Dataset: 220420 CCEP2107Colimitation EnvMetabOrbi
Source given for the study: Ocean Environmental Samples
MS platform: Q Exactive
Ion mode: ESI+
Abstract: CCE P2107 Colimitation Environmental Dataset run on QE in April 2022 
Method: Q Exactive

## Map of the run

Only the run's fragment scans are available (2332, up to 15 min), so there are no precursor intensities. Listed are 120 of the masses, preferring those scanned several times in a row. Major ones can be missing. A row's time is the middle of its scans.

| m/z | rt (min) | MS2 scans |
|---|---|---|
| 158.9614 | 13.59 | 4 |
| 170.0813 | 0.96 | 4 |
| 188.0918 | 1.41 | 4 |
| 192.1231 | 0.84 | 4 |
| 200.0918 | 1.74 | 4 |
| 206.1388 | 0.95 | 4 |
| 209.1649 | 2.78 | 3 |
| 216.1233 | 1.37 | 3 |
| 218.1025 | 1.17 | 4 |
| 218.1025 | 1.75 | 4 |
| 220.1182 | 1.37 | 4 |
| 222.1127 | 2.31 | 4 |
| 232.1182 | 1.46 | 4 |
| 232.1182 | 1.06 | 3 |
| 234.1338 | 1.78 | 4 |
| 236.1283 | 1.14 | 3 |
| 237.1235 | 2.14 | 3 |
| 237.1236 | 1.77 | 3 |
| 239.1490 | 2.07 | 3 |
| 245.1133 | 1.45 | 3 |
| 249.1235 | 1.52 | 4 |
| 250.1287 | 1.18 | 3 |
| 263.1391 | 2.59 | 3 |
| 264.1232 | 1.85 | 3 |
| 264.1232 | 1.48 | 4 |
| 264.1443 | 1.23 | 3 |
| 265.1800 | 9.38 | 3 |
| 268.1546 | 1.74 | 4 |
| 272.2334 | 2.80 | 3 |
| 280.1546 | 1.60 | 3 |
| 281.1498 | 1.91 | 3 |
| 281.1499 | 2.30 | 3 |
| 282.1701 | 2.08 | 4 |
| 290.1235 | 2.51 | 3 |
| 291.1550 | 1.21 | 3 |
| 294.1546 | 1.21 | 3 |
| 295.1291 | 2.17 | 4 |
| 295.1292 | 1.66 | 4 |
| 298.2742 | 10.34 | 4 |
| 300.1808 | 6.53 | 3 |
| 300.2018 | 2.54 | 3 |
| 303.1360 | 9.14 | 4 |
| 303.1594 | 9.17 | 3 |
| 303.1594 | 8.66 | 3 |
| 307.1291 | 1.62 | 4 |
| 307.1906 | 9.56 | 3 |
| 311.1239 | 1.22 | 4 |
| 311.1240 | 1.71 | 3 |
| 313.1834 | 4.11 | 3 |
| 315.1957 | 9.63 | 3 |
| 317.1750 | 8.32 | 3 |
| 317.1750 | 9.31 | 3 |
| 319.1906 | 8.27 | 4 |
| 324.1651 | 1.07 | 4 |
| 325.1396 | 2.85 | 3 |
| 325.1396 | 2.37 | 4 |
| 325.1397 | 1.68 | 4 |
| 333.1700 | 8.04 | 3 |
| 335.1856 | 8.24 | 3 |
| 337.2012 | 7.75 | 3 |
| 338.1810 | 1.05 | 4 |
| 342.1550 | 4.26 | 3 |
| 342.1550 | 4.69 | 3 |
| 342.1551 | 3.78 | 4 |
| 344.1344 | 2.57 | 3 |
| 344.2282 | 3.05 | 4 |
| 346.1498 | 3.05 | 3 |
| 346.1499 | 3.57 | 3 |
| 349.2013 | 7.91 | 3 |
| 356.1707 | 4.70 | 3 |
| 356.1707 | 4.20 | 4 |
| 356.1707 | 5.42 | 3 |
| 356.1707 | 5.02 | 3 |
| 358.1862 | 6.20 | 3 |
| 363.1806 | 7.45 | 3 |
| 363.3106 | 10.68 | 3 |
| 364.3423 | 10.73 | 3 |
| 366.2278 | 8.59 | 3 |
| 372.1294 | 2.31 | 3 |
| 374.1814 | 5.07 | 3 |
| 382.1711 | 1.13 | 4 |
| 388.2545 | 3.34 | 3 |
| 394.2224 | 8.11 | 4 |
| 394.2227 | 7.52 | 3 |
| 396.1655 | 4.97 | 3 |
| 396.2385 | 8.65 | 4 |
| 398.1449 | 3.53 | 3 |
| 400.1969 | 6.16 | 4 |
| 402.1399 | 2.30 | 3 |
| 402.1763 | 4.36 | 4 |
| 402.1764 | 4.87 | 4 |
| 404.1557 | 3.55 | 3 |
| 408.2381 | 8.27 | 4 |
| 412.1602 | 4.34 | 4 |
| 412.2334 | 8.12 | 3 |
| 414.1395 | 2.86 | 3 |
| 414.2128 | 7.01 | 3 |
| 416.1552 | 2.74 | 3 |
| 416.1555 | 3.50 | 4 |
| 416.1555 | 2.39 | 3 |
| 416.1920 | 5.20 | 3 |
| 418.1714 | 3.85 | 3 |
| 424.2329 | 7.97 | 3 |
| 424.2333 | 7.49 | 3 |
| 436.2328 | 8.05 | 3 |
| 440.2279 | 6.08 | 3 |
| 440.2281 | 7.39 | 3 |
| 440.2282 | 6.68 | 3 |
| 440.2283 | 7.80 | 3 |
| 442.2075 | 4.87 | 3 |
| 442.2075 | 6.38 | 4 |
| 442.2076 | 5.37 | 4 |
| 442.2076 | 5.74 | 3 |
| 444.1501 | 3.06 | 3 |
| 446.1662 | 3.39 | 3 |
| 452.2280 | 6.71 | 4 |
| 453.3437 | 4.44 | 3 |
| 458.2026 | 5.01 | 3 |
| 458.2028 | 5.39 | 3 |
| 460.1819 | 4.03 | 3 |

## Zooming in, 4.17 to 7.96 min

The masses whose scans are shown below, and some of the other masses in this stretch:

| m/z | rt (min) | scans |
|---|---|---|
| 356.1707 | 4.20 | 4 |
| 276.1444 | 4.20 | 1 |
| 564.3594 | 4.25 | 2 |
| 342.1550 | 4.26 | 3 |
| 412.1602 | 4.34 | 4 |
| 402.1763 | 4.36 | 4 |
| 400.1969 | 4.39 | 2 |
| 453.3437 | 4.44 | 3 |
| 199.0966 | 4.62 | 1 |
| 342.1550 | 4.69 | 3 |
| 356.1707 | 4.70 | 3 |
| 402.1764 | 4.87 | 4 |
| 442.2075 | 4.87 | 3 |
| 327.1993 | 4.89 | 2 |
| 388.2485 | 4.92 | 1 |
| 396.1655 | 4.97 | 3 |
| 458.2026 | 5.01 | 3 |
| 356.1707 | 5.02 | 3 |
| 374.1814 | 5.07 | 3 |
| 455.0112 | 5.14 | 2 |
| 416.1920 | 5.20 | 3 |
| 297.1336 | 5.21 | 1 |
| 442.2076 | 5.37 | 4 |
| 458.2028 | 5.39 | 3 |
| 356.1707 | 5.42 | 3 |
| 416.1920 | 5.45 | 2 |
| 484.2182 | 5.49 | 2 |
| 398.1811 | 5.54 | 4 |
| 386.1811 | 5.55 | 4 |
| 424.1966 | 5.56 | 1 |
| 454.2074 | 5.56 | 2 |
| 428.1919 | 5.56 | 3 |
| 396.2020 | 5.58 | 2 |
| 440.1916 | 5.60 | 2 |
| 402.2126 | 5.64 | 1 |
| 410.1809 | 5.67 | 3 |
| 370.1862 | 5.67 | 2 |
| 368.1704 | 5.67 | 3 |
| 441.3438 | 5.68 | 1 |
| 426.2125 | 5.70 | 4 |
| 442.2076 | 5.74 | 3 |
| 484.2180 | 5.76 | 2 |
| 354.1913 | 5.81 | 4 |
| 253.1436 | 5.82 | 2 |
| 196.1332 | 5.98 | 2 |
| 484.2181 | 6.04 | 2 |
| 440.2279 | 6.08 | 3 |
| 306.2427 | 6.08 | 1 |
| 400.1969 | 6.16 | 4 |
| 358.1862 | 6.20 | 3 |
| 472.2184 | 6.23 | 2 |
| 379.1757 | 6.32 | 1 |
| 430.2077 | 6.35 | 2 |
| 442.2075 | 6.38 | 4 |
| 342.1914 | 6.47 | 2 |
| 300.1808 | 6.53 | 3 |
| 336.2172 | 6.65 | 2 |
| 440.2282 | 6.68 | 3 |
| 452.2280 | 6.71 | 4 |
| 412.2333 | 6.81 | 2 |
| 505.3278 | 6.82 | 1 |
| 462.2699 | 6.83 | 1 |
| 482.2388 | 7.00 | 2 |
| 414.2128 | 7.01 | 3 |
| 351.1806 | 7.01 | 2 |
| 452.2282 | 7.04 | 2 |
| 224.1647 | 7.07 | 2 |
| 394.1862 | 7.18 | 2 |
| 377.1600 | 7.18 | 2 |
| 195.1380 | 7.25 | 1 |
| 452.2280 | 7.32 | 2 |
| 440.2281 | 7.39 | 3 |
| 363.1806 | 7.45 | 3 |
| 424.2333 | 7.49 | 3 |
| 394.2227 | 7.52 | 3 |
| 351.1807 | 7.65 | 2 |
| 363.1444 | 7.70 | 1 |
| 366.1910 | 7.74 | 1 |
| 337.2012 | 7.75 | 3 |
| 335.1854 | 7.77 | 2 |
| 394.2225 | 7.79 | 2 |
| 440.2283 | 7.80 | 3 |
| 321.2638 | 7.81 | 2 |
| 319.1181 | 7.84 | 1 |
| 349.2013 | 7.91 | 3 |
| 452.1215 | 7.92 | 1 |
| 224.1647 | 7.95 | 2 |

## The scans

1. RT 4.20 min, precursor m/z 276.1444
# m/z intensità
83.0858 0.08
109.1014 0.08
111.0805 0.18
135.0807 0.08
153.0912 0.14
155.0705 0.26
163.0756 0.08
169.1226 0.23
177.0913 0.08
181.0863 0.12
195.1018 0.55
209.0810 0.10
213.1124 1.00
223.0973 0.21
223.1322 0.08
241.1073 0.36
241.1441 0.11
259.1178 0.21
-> Composition C12H22NO6+; not identified further. (p = 1.00).
Annotated peaks: 83.0858 C6H11+ (C6H11NO6 lost); 109.1014 C8H13+ (C4H9NO6 lost); 111.0805 C7H11O+ (C5H11NO5 lost); 153.0912 C9H13O2+ (C3H9NO4 lost); 155.0705 C8H11O3+ (C4H11NO3 lost); 163.0756 C10H11O2+; 169.1226 C10H17O2+ (C2H5NO4 lost); 177.0913 C11H13O2+; 181.0863 C10H13O3+; 195.1018 C11H15O3+; 209.0810 C11H13O4+; 213.1124 C11H17O4+ (CH5NO2 lost); 223.0973 C12H15O4+ (2 H2O + NH3 lost); 241.1073 C12H17O5+ (H2O + NH3 lost); 259.1178 C12H19O6+ (NH3 lost)

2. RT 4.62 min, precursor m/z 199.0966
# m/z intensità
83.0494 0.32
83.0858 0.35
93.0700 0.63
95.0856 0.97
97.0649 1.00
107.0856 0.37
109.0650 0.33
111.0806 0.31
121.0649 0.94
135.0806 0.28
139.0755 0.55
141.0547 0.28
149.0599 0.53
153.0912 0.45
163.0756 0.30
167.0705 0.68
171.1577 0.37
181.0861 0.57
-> Likely formula C10H14O4 ([M+H]+, ion C10H15O4+). (p = 0.84).
Annotated peaks: 83.0494 C5H7O+ (C5H8O3 lost); 83.0858 C6H11+ (C4H4O4 lost); 93.0700 C7H9+ (C3H6O4 lost); 95.0856 C7H11+ (C3H4O4 lost); 97.0649 C6H9O+ (C4H6O3 lost); 107.0856 C8H11+ (C2H4O4 lost); 109.0650 C7H9O+ (C3H6O3 lost); 111.0806 C7H11O+ (C3H4O3 lost); 121.0649 C8H9O+ (C2H6O3 lost); 139.0755 C8H11O2+ (C2H4O2 lost); 141.0547 C7H9O3+ (C3H6O lost); 149.0599 C9H9O2+; 153.0912 C9H13O2+ (CH2O2 lost); 163.0756 C10H11O2+ (2 H2O lost); 167.0705 C9H11O3+ (CH4O lost); 181.0861 C10H13O3+ (H2O lost)

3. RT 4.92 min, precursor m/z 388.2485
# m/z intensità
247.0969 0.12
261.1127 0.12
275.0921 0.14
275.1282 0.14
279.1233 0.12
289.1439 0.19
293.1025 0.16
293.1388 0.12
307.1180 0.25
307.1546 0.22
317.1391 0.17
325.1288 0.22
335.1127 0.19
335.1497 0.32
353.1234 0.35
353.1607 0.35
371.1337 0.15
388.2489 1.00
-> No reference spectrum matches. No formula scored well.

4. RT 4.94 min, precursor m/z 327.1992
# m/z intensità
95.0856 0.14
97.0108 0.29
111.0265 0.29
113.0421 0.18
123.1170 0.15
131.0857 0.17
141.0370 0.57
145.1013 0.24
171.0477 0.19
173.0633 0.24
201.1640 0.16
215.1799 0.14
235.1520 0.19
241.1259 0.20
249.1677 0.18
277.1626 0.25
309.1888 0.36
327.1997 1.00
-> Composition C18H31O3S+; not identified further. (p = 0.95).
Annotated peaks: 95.0856 C7H11+; 97.0108 C5H5S+; 111.0265 C6H7S+; 113.0421 C6H9S+; 123.1170 C9H15+; 131.0857 C10H11+; 141.0370 C7H9OS+ (C11H22O2 lost); 171.0477 C8H11O2S+ (C10H20O lost); 173.0633 C8H13O2S+ (C10H18O lost); 201.1640 C15H21+; 215.1799 C16H23+; 235.1520 C15H23S+ (C3H8O3 lost); 241.1259 C13H21O2S+ (C5H10O lost); 249.1677 C16H25S+ (C2H6O3 lost); 277.1626 C17H25OS+; 309.1888 C18H29O2S+ (H2O lost); 327.1997 C18H31O3S+ (precursor)

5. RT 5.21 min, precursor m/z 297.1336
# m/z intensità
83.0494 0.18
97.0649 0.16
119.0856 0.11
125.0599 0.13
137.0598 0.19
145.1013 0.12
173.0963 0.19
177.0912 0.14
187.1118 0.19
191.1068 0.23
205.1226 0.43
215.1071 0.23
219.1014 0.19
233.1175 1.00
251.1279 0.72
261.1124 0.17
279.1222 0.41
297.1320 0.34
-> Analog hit: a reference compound | CC1C(=O)OC2C1CCC1(C)C(=O)C(=O)C(O)C(C)C21 | [M+H]+ | delta +15.9949 | +O. Likely C15H20O6, observed as [M+H]+. The formula is firmer than the structure.
Annotated peaks: 83.0494 C5H7O+; 97.0649 C6H9O+; 119.0856 C9H11+ (C6H10O6 lost); 125.0599 C7H9O2+ (C8H12O4 lost); 173.0963 C12H13O+ (C3H8O5 lost); 177.0912 C11H13O2+ (C4H8O4 lost); 187.1118 C13H15O+ (C2H6O5 lost); 191.1068 C12H15O2+ (C3H6O4 lost); 205.1226 C13H17O2+ (C2H4O4 lost); 215.1071 C14H15O2+; 233.1175 C14H17O3+ (CH2O2 + H2O lost); 251.1279 C14H19O4+ (CH2O2 lost); 261.1124 C15H17O4+ (2 H2O lost); 279.1222 C15H19O5+ (H2O lost); 297.1320 C15H21O6+ (precursor)

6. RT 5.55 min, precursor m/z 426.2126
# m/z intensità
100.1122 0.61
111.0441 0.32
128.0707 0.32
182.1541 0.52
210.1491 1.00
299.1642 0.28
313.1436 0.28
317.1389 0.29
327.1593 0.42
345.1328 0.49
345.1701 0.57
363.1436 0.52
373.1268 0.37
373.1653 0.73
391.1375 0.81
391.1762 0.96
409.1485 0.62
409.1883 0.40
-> Composition C21H32NO8+; not identified further. (p = 0.99).
Annotated peaks: 111.0441 C6H7O2+; 182.1541 C11H20NO+; 210.1491 C12H20NO2+; 299.1642 C19H23O3+; 313.1436 C19H21O4+; 317.1389 C18H21O5+; 327.1593 C20H23O4+; 345.1328 C19H21O6+; 345.1701 C20H25O5+; 363.1436 C19H23O7+; 373.1653 C21H25O6+ (2 H2O + NH3 lost); 391.1762 C21H27O7+ (H2O + NH3 lost)

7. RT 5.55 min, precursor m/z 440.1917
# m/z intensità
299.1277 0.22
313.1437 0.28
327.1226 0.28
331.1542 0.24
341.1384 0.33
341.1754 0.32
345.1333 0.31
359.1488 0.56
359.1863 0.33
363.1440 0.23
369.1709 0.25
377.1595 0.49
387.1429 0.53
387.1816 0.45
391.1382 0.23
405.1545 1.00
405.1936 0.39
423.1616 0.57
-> Likely formula C21H26O9 ([M+NH4]+, ion C21H30NO9+). (p = 0.98).
Annotated peaks: 299.1277 C18H19O4+; 313.1437 C19H21O4+; 327.1226 C19H19O5+; 331.1542 C19H23O5+ (C2H7NO4 lost); 341.1384 C20H21O5+; 345.1333 C19H21O6+; 359.1488 C20H23O6+; 363.1440 C19H23O7+ (C2H7NO2 lost); 377.1595 C20H25O7+ (CH5NO2 lost); 391.1382 C20H23O8+; 405.1545 C21H25O8+ (H2O + NH3 lost)

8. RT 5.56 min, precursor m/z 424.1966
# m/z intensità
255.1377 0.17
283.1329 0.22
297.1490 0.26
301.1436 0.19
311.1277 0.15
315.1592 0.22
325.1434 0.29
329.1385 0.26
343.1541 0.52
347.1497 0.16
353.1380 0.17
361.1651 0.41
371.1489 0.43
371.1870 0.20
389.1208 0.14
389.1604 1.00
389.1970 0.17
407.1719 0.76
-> Likely formula C21H26O8 ([M+NH4]+, ion C21H30NO8+). (p = 0.96).
Annotated peaks: 255.1377 C17H19O2+ (C4H11NO6 lost); 283.1329 C18H19O3+; 297.1490 C19H21O3+; 301.1436 C18H21O4+ (C3H9NO4 lost); 311.1277 C19H19O4+; 315.1592 C19H23O4+ (C2H7NO4 lost); 325.1434 C20H21O4+; 329.1385 C19H21O5+; 343.1541 C20H23O5+; 347.1497 C19H23O6+ (C2H7NO2 lost); 353.1380 C21H21O5+; 361.1651 C20H25O6+ (CH5NO2 lost); 371.1489 C21H23O6+ (2 H2O + NH3 lost); 389.1604 C21H25O7+ (H2O + NH3 lost)

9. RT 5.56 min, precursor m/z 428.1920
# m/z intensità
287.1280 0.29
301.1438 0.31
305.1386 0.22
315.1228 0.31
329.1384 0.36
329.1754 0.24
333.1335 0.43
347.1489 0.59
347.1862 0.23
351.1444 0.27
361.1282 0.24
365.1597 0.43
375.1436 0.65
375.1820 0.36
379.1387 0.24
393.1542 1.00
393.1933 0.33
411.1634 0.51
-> Likely formula C20H26O9 ([M+NH4]+, ion C20H30NO9+). (p = 0.98).
Annotated peaks: 287.1280 C17H19O4+; 301.1438 C18H21O4+; 305.1386 C17H21O5+ (C3H9NO4 lost); 315.1228 C18H19O5+; 329.1384 C19H21O5+; 333.1335 C18H21O6+; 347.1489 C19H23O6+; 351.1444 C18H23O7+ (C2H7NO2 lost); 361.1282 C19H21O7+; 365.1597 C19H25O7+ (CH5NO2 lost); 375.1436 C20H23O7+ (2 H2O + NH3 lost); 379.1387 C19H23O8+; 393.1542 C20H25O8+ (H2O + NH3 lost)

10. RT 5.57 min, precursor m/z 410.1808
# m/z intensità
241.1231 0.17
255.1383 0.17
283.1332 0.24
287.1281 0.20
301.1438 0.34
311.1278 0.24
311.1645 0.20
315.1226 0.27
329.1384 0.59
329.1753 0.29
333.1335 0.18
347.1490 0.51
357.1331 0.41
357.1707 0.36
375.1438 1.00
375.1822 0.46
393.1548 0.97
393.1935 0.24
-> Likely formula C20H24O8 ([M+NH4]+, ion C20H28NO8+). (p = 0.96).
Annotated peaks: 241.1231 C16H17O2+ (C4H11NO6 lost); 255.1383 C17H19O2+ (C3H9NO6 lost); 283.1332 C18H19O3+; 287.1281 C17H19O4+ (C3H9NO4 lost); 301.1438 C18H21O4+ (C2H7NO4 lost); 311.1278 C19H19O4+; 315.1226 C18H19O5+; 329.1384 C19H21O5+; 333.1335 C18H21O6+ (C2H7NO2 lost); 347.1490 C19H23O6+ (CH5NO2 lost); 357.1331 C20H21O6+ (2 H2O + NH3 lost); 375.1438 C20H23O7+ (H2O + NH3 lost); 393.1548 C20H25O8+ (NH3 lost)

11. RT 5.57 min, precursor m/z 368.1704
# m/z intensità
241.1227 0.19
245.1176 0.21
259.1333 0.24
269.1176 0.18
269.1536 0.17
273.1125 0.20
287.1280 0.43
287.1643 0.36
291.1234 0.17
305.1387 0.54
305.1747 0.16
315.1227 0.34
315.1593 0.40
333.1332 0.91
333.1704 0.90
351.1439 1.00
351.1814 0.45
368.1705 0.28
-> Likely formula C18H22O7 ([M+NH4]+, ion C18H26NO7+). (p = 0.98).
Annotated peaks: 241.1227 C16H17O2+; 245.1176 C15H17O3+ (C3H9NO4 lost); 259.1333 C16H19O3+ (C2H7NO4 lost); 269.1176 C17H17O3+; 273.1125 C16H17O4+; 287.1280 C17H19O4+; 291.1234 C16H19O5+ (C2H7NO2 lost); 305.1387 C17H21O5+ (CH5NO2 lost); 315.1227 C18H19O5+ (2 H2O + NH3 lost); 333.1332 C18H21O6+ (H2O + NH3 lost); 351.1439 C18H23O7+ (NH3 lost); 368.1705 C18H26NO7+ (precursor)

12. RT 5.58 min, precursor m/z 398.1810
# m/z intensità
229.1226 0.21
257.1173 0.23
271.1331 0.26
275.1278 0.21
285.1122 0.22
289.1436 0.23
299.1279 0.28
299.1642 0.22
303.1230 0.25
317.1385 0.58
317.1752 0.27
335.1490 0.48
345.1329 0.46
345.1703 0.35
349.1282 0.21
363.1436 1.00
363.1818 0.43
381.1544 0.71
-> Likely formula C19H24O8 ([M+NH4]+, ion C19H28NO8+). (p = 0.99).
Annotated peaks: 229.1226 C15H17O2+ (C4H11NO6 lost); 257.1173 C16H17O3+; 271.1331 C17H19O3+; 275.1278 C16H19O4+ (C3H9NO4 lost); 285.1122 C17H17O4+; 289.1436 C17H21O4+ (C2H7NO4 lost); 299.1279 C18H19O4+; 303.1230 C17H19O5+; 317.1385 C18H21O5+; 335.1490 C18H23O6+ (CH5NO2 lost); 345.1329 C19H21O6+ (2 H2O + NH3 lost); 349.1282 C18H21O7+; 363.1436 C19H23O7+ (H2O + NH3 lost); 381.1544 C19H25O8+ (NH3 lost)

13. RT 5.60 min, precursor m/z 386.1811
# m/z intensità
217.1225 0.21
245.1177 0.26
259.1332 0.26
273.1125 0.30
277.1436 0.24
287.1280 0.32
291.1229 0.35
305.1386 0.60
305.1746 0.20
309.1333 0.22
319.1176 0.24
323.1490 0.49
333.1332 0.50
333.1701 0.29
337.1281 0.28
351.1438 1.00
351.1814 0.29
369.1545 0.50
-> Likely formula C18H24O8 ([M+NH4]+, ion C18H28NO8+). (p = 0.97).
Annotated peaks: 217.1225 C14H17O2+ (C4H11NO6 lost); 245.1177 C15H17O3+; 259.1332 C16H19O3+; 273.1125 C16H17O4+; 277.1436 C16H21O4+ (C2H7NO4 lost); 287.1280 C17H19O4+; 291.1229 C16H19O5+; 305.1386 C17H21O5+; 309.1333 C16H21O6+ (C2H7NO2 lost); 319.1176 C17H19O6+; 323.1490 C17H23O6+ (CH5NO2 lost); 333.1332 C18H21O6+ (2 H2O + NH3 lost); 337.1281 C17H21O7+; 351.1438 C18H23O7+ (H2O + NH3 lost); 369.1545 C18H25O8+ (NH3 lost)

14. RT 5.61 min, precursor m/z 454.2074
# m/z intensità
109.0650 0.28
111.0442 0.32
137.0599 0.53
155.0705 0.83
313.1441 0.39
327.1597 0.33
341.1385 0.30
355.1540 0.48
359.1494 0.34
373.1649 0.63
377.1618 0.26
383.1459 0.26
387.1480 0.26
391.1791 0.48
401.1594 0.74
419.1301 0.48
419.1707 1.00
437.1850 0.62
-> Likely formula C22H28O9 ([M+NH4]+, ion C22H32NO9+). (p = 0.93). Likely class: Prenol lipids.
Annotated peaks: 109.0650 C7H9O+; 111.0442 C6H7O2+; 137.0599 C8H9O2+; 155.0705 C8H11O3+; 313.1441 C19H21O4+; 327.1597 C20H23O4+; 341.1385 C20H21O5+; 355.1540 C21H23O5+; 359.1494 C20H23O6+; 373.1649 C21H25O6+; 401.1594 C22H25O7+ (2 H2O + NH3 lost); 419.1707 C22H27O8+ (H2O + NH3 lost)

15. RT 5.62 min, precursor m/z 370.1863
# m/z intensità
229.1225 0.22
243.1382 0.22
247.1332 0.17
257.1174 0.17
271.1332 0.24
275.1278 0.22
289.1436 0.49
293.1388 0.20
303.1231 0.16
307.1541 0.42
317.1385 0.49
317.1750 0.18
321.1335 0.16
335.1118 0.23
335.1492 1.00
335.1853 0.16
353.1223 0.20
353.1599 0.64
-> Likely formula C18H24O7 ([M+NH4]+, ion C18H28NO7+). (p = 0.97).
Annotated peaks: 229.1225 C15H17O2+; 243.1382 C16H19O2+; 247.1332 C15H19O3+ (C3H9NO4 lost); 257.1174 C16H17O3+; 271.1332 C17H19O3+; 275.1278 C16H19O4+; 289.1436 C17H21O4+; 293.1388 C16H21O5+ (C2H7NO2 lost); 303.1231 C17H19O5+; 307.1541 C17H23O5+ (CH5NO2 lost); 317.1385 C18H21O5+ (2 H2O + NH3 lost); 321.1335 C17H21O6+; 335.1492 C18H23O6+ (H2O + NH3 lost); 353.1599 C18H25O7+ (NH3 lost)

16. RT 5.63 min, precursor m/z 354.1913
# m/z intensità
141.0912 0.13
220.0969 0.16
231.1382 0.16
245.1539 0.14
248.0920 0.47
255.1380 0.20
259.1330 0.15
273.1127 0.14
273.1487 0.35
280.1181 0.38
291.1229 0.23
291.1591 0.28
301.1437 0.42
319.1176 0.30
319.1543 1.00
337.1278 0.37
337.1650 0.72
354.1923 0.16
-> Composition C18H28NO6+; not identified further. (p = 1.00).
Annotated peaks: 141.0912 C8H13O2+; 220.0969 C12H14NO3+ (C6H14O3 lost); 231.1382 C15H19O2+ (C3H9NO4 lost); 245.1539 C16H21O2+ (C2H7NO4 lost); 255.1380 C17H19O2+; 259.1330 C16H19O3+; 273.1127 C16H17O4+; 273.1487 C17H21O3+; 280.1181 C14H18NO5+ (C4H10O lost); 291.1229 C16H19O5+; 291.1591 C17H23O4+ (CH5NO2 lost); 301.1437 C18H21O4+ (2 H2O + NH3 lost); 319.1543 C18H23O5+ (H2O + NH3 lost); 337.1650 C18H25O6+ (NH3 lost); 354.1923 C18H28NO6+ (precursor)

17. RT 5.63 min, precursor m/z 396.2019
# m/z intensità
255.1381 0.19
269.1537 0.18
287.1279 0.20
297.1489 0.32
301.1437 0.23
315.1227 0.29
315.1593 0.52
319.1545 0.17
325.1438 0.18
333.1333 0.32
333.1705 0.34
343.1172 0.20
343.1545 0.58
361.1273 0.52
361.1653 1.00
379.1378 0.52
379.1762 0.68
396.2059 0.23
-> Likely formula C20H26O7 ([M+NH4]+, ion C20H30NO7+). (p = 0.99).
Annotated peaks: 255.1381 C17H19O2+; 269.1537 C18H21O2+; 287.1279 C17H19O4+; 297.1489 C19H21O3+; 301.1437 C18H21O4+; 315.1227 C18H19O5+; 315.1593 C19H23O4+; 319.1545 C18H23O5+ (C2H7NO2 lost); 325.1438 C20H21O4+; 333.1333 C18H21O6+; 333.1705 C19H25O5+ (CH5NO2 lost); 343.1545 C20H23O5+ (2 H2O + NH3 lost); 361.1653 C20H25O6+ (H2O + NH3 lost); 379.1762 C20H27O7+ (NH3 lost); 396.2059 C20H30NO7+ (precursor)

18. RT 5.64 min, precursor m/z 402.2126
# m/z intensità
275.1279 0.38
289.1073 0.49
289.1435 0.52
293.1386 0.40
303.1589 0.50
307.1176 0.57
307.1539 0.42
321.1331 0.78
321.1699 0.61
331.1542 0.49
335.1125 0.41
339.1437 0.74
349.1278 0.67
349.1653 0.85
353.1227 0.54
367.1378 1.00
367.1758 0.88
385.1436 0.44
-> Likely formula C19H28O8 ([M+NH4]+, ion C19H32NO8+). (p = 0.96).
Annotated peaks: 275.1279 C16H19O4+; 289.1073 C16H17O5+; 289.1435 C17H21O4+; 293.1386 C16H21O5+; 303.1589 C18H23O4+; 307.1176 C16H19O6+; 307.1539 C17H23O5+; 321.1331 C17H21O6+; 321.1699 C18H25O5+; 331.1542 C19H23O5+; 339.1437 C17H23O7+; 349.1653 C19H25O6+ (2 H2O + NH3 lost); 367.1758 C19H27O7+ (H2O + NH3 lost)

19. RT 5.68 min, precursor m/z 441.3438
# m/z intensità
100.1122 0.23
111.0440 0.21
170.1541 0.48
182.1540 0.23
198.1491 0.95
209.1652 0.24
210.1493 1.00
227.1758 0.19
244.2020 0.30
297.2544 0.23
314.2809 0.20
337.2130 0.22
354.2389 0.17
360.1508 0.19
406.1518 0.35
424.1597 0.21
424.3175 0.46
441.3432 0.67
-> Likely formula C23H44N4O4 ([M+H]+, ion C23H45N4O4+). (p = 0.93).
Annotated peaks: 100.1122 C6H14N+; 111.0440 C6H7O2+; 170.1541 C10H20NO+; 182.1540 C11H20NO+; 198.1491 C11H20NO2+; 209.1652 C12H21N2O+; 210.1493 C12H20NO2+; 227.1758 C12H23N2O2+; 244.2020 C12H26N3O2+ (C11H19NO2 lost); 297.2544 C17H33N2O2+ (C6H12N2O2 lost); 314.2809 C17H36N3O2+ (C6H9NO2 lost); 354.2389 C18H32N3O4+ (C5H13N lost); 424.3175 C23H42N3O4+ (NH3 lost); 441.3432 C23H45N4O4+ (precursor)

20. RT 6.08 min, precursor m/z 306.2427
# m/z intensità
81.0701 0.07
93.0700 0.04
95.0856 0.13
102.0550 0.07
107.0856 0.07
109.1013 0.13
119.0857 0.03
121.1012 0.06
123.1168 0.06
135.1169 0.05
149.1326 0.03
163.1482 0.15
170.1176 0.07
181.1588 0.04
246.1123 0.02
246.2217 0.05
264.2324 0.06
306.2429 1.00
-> Composition C19H32NO2+; not identified further. (p = 0.99).
Annotated peaks: 81.0701 C6H9+; 93.0700 C7H9+; 95.0856 C7H11+; 102.0550 C4H8NO2+; 107.0856 C8H11+ (C11H21NO2 lost); 109.1013 C8H13+ (C11H19NO2 lost); 119.0857 C9H11+ (C10H21NO2 lost); 121.1012 C9H13+ (C10H19NO2 lost); 123.1168 C9H15+ (C10H17NO2 lost); 135.1169 C10H15+ (C9H17NO2 lost); 149.1326 C11H17+ (C8H15NO2 lost); 163.1482 C12H19+ (C7H13NO2 lost); 170.1176 C9H16NO2+ (C10H16 lost); 181.1588 C12H21O+ (C7H11NO lost); 246.2217 C17H28N+ (C2H4O2 lost); 264.2324 C17H30NO+ (C2H2O lost); 306.2429 C19H32NO2+ (precursor)

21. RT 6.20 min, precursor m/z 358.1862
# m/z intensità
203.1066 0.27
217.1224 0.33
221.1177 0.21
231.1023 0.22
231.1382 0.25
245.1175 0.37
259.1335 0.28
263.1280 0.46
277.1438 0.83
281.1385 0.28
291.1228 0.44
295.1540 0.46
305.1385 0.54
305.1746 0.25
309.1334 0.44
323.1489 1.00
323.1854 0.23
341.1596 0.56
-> Likely formula C17H24O7 ([M+NH4]+, ion C17H28NO7+). (p = 0.95).
Annotated peaks: 217.1224 C14H17O2+; 221.1177 C13H17O3+ (C4H11NO4 lost); 231.1023 C14H15O3+; 231.1382 C15H19O2+; 245.1175 C15H17O3+; 259.1335 C16H19O3+; 263.1280 C15H19O4+; 277.1438 C16H21O4+; 281.1385 C15H21O5+ (C2H7NO2 lost); 291.1228 C16H19O5+; 295.1540 C16H23O5+ (CH5NO2 lost); 305.1385 C17H21O5+ (2 H2O + NH3 lost); 309.1334 C16H21O6+; 323.1489 C17H23O6+ (H2O + NH3 lost); 341.1596 C17H25O7+ (NH3 lost)

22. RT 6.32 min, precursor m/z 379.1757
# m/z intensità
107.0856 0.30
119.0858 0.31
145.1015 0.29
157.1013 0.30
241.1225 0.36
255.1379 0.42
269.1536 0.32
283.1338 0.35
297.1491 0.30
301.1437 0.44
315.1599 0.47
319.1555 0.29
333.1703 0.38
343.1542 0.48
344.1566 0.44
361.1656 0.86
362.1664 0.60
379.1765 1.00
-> Likely formula C20H26O7 ([M+H]+, ion C20H27O7+). (p = 0.94).
Chance of each structure for C20H26O7 [M+H]+: Chaparrinone, CC1=CC(=O)C(O)C2(C)C1CC1OC(=O)CC3C(C)C(O)C4(O)OCC13C42 0.07; CC1=C(C)C(C2(C)CC3OC(=O)CC4C(C)C(O)C5(O)OCC34C25)OC1=O 0.03; other 0.90
Annotated peaks: 107.0856 C8H11+; 119.0858 C9H11+; 157.1013 C12H13+; 241.1225 C16H17O2+ (C4H10O5 lost); 255.1379 C17H19O2+ (C3H8O5 lost); 269.1536 C18H21O2+ (C2H6O5 lost); 283.1338 C18H19O3+; 297.1491 C19H21O3+; 301.1437 C18H21O4+ (C2H6O3 lost); 315.1599 C19H23O4+ (CH2O2 + H2O lost); 333.1703 C19H25O5+ (CH2O2 lost); 343.1542 C20H23O5+ (2 H2O lost); 361.1656 C20H25O6+ (H2O lost); 379.1765 C20H27O7+ (precursor)

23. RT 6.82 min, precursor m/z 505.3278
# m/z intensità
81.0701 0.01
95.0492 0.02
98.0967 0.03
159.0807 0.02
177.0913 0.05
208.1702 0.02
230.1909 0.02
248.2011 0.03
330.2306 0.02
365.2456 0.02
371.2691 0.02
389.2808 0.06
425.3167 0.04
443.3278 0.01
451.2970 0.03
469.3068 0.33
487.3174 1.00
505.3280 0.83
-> Composition C28H45N2O6+; not identified further. (p = 0.97).
Annotated peaks: 177.0913 C11H13O2+; 389.2808 C23H37N2O3+ (C5H8O3 lost); 425.3167 C27H41N2O2+ (CH4O4 lost); 469.3068 C28H41N2O4+ (2 H2O lost); 487.3174 C28H43N2O5+ (H2O lost); 505.3280 C28H45N2O6+ (precursor)

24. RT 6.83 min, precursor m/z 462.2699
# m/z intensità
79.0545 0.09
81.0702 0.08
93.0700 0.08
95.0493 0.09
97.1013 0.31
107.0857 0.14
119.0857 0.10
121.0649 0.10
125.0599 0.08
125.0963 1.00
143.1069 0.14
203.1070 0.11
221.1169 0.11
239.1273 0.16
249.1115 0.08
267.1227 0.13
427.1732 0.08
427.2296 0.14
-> Likely formula C22H36O9 ([M+NH4]+, ion C22H40NO9+). (p = 0.99).
Annotated peaks: 79.0545 C6H7+; 81.0702 C6H9+; 93.0700 C7H9+; 95.0493 C6H7O+; 97.1013 C7H13+; 107.0857 C8H11+; 119.0857 C9H11+; 121.0649 C8H9O+; 125.0599 C7H9O2+; 125.0963 C8H13O+; 143.1069 C8H15O2+; 203.1070 C13H15O2+; 221.1169 C13H17O3+; 239.1273 C13H19O4+; 249.1115 C14H17O4+

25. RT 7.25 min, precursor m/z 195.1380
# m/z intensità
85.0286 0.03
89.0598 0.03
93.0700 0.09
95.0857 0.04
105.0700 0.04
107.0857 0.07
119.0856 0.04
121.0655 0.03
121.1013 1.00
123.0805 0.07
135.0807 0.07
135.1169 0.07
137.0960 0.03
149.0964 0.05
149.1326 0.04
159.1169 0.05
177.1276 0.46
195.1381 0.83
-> Composition C12H19O2+; not identified further. (p = 1.00).
Annotated peaks: 93.0700 C7H9+ (C5H10O2 lost); 95.0857 C7H11+ (C5H8O2 lost); 107.0857 C8H11+ (C4H8O2 lost); 119.0856 C9H11+ (C3H8O2 lost); 121.1013 C9H13+ (C3H6O2 lost); 123.0805 C8H11O+ (C4H8O lost); 135.1169 C10H15+ (C2H4O2 lost); 149.0964 C10H13O+ (C2H6O lost); 159.1169 C12H15+ (2 H2O lost); 177.1276 C12H17O+ (H2O lost); 195.1381 C12H19O2+ (precursor)

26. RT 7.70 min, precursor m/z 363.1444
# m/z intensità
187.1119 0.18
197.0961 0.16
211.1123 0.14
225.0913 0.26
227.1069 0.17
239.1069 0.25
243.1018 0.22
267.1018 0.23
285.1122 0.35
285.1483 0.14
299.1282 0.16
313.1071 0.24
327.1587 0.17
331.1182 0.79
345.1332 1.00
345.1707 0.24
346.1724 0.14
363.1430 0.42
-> Composition C19H23O7+; not identified further. (p = 1.00).
Annotated peaks: 187.1119 C13H15O+ (C6H8O6 lost); 197.0961 C14H13O+ (C5H10O6 lost); 211.1123 C15H15O+ (C4H8O6 lost); 225.0913 C15H13O2+ (C4H10O5 lost); 227.1069 C15H15O2+ (C4H8O5 lost); 239.1069 C16H15O2+ (C3H8O5 lost); 243.1018 C15H15O3+ (C4H8O4 lost); 267.1018 C17H15O3+; 285.1122 C17H17O4+ (C2H6O3 lost); 285.1483 C18H21O3+ (CH2O4 lost); 299.1282 C18H19O4+ (CH2O2 + H2O lost); 313.1071 C18H17O5+; 331.1182 C18H19O6+ (CH4O lost); 345.1332 C19H21O6+ (H2O lost); 363.1430 C19H23O7+ (precursor)

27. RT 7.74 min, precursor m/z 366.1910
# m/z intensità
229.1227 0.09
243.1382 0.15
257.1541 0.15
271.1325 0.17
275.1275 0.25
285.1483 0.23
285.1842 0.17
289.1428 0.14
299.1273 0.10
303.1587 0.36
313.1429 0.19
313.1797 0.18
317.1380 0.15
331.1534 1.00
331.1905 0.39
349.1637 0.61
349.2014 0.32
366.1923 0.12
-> Likely formula C19H24O6 ([M+NH4]+, ion C19H28NO6+).

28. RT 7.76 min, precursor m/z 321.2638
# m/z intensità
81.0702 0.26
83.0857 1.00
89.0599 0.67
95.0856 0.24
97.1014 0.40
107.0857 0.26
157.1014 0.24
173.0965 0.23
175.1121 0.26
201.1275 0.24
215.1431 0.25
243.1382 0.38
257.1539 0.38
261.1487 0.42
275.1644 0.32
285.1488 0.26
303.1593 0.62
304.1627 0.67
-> Likely formula C17H36O5 ([M+H]+, ion C17H37O5+).

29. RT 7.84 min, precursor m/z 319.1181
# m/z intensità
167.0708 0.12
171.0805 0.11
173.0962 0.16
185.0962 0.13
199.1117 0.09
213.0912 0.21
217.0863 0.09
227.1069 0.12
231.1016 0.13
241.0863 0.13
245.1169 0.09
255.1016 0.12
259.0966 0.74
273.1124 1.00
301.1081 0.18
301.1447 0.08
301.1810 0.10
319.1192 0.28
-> Likely formula C17H18O6 ([M+H]+, ion C17H19O6+). (p = 0.85).
Annotated peaks: 167.0708 C9H11O3+ (C8H8O3 lost); 171.0805 C12H11O+ (C5H8O5 lost); 173.0962 C12H13O+ (C5H6O5 lost); 185.0962 C13H13O+ (C4H6O5 lost); 199.1117 C14H15O+ (C3H4O5 lost); 213.0912 C14H13O2+ (C3H6O4 lost); 217.0863 C13H13O3+ (C4H6O3 lost); 227.1069 C15H15O2+ (C2H4O4 lost); 231.1016 C14H15O3+ (C3H4O3 lost); 241.0863 C15H13O3+ (C2H6O3 lost); 245.1169 C15H17O3+ (C2H2O3 lost); 255.1016 C16H15O3+ (CH2O2 + H2O lost); 259.0966 C15H15O4+ (C2H4O2 lost); 273.1124 C16H17O4+ (CH2O2 lost); 301.1081 C17H17O5+ (H2O lost); 319.1192 C17H19O6+ (precursor)

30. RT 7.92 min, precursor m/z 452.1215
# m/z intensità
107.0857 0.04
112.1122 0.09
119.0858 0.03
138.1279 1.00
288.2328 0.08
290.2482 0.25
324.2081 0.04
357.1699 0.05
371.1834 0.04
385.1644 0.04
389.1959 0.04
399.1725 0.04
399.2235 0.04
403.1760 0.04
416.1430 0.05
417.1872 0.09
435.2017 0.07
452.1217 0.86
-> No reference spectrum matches. No formula scored well. By mass alone: 138.1279 C9H16N+, 112.1122 C7H14N+.

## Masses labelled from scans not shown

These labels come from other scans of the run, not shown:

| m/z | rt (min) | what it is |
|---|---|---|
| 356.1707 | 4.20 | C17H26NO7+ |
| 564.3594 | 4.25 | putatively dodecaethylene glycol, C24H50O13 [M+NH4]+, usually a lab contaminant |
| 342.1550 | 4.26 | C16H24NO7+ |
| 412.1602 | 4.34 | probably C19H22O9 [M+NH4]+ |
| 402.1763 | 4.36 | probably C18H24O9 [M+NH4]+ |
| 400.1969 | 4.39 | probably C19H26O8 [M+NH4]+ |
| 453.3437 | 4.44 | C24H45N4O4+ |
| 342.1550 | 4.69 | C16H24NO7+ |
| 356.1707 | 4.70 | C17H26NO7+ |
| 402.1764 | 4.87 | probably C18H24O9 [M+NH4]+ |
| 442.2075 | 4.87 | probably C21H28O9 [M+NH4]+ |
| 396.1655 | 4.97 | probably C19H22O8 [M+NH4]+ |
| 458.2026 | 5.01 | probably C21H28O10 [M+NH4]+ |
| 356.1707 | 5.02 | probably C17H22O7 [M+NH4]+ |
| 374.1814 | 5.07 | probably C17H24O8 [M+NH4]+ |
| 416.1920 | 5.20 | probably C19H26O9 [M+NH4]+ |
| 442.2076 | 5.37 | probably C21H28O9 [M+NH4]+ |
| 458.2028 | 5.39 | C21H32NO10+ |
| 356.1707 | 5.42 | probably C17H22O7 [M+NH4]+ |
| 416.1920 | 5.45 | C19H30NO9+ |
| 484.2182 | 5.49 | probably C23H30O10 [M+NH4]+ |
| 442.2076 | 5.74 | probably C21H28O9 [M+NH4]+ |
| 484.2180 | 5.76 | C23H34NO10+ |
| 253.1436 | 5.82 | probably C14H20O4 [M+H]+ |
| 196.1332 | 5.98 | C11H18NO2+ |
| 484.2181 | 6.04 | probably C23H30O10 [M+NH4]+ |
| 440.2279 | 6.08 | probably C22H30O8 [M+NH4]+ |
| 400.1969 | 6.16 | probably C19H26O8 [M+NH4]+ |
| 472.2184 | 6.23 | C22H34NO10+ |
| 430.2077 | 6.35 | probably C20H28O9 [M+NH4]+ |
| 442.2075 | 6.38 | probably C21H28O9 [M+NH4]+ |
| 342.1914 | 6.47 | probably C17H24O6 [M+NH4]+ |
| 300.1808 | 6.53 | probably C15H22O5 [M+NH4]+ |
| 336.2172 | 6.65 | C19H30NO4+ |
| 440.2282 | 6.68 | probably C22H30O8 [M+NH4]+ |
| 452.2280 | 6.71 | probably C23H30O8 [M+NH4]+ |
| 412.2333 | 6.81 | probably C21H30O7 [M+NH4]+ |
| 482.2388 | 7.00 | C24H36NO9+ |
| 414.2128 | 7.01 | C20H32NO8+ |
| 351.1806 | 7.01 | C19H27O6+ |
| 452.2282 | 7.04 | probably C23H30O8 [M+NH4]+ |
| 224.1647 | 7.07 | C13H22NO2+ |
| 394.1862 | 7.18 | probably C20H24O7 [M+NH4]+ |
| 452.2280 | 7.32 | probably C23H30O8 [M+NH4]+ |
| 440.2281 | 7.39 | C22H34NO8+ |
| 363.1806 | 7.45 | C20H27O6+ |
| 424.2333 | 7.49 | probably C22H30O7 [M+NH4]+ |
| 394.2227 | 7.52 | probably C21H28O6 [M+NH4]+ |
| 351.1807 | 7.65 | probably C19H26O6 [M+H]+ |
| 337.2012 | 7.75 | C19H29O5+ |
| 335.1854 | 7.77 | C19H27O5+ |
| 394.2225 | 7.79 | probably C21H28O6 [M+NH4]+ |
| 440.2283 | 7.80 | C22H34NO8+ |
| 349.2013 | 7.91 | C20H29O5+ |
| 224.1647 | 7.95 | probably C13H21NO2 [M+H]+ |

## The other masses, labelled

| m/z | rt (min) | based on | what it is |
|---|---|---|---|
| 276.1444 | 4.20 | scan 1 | C12H22NO6+ |
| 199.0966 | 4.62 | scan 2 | probably C10H14O4 [M+H]+ |
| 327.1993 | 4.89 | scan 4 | C18H31O3S+ |
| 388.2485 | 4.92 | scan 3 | unknown |
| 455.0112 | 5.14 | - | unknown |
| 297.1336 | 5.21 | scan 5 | probably C15H20O6 [M+H]+ |
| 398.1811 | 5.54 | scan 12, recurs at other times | probably C19H24O8 [M+NH4]+ (perhaps background, or a peak's tail) |
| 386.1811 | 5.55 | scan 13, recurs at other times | probably C18H24O8 [M+NH4]+ (perhaps background, or a peak's tail) |
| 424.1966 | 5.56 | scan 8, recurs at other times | probably C21H26O8 [M+NH4]+ (perhaps background, or a peak's tail) |
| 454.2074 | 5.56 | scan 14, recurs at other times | probably C22H28O9 [M+NH4]+ (perhaps background, or a peak's tail) |
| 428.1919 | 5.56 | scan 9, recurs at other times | probably C20H26O9 [M+NH4]+ (perhaps background, or a peak's tail) |
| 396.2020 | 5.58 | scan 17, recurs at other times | probably C20H26O7 [M+NH4]+ (perhaps background, or a peak's tail) |
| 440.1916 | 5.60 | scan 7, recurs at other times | probably C21H26O9 [M+NH4]+ (perhaps background, or a peak's tail) |
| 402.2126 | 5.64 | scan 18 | probably C19H28O8 [M+NH4]+ |
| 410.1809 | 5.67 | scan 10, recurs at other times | probably C20H24O8 [M+NH4]+ (perhaps background, or a peak's tail) |
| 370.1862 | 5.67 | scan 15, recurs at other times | probably C18H24O7 [M+NH4]+ (perhaps background, or a peak's tail) |
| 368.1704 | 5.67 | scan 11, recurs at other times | probably C18H22O7 [M+NH4]+ (perhaps background, or a peak's tail) |
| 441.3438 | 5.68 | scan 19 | probably C23H44N4O4 [M+H]+ |
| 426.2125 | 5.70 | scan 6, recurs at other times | C21H32NO8+ (perhaps background, or a peak's tail) |
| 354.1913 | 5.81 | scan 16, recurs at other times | C18H28NO6+ (perhaps background, or a peak's tail) |
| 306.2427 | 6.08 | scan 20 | C19H32NO2+ |
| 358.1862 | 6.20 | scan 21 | probably C17H24O7 [M+NH4]+ |
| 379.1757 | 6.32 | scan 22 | probably C20H26O7 [M+H]+ |
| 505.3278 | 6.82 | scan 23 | C28H45N2O6+ |
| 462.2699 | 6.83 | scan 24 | probably C22H36O9 [M+NH4]+ |
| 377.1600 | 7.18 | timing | probably [M+H]+ of the molecule that gives 394.1862 (C20H24O7) |
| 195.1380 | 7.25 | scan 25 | C12H19O2+ |
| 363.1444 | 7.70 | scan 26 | C19H23O7+ |
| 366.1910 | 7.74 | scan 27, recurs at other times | probably C19H24O6 [M+NH4]+ (perhaps background, or a peak's tail) |
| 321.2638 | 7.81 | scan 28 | probably C17H36O5 [M+H]+ |
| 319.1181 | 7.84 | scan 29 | probably C17H18O6 [M+H]+ |
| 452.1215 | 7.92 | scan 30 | unknown |

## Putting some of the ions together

- At 7.18 min, 2 masses probably come from one molecule, C20H24O7: 394.1862 [M+NH4]+ and 377.1600 [M+H]+.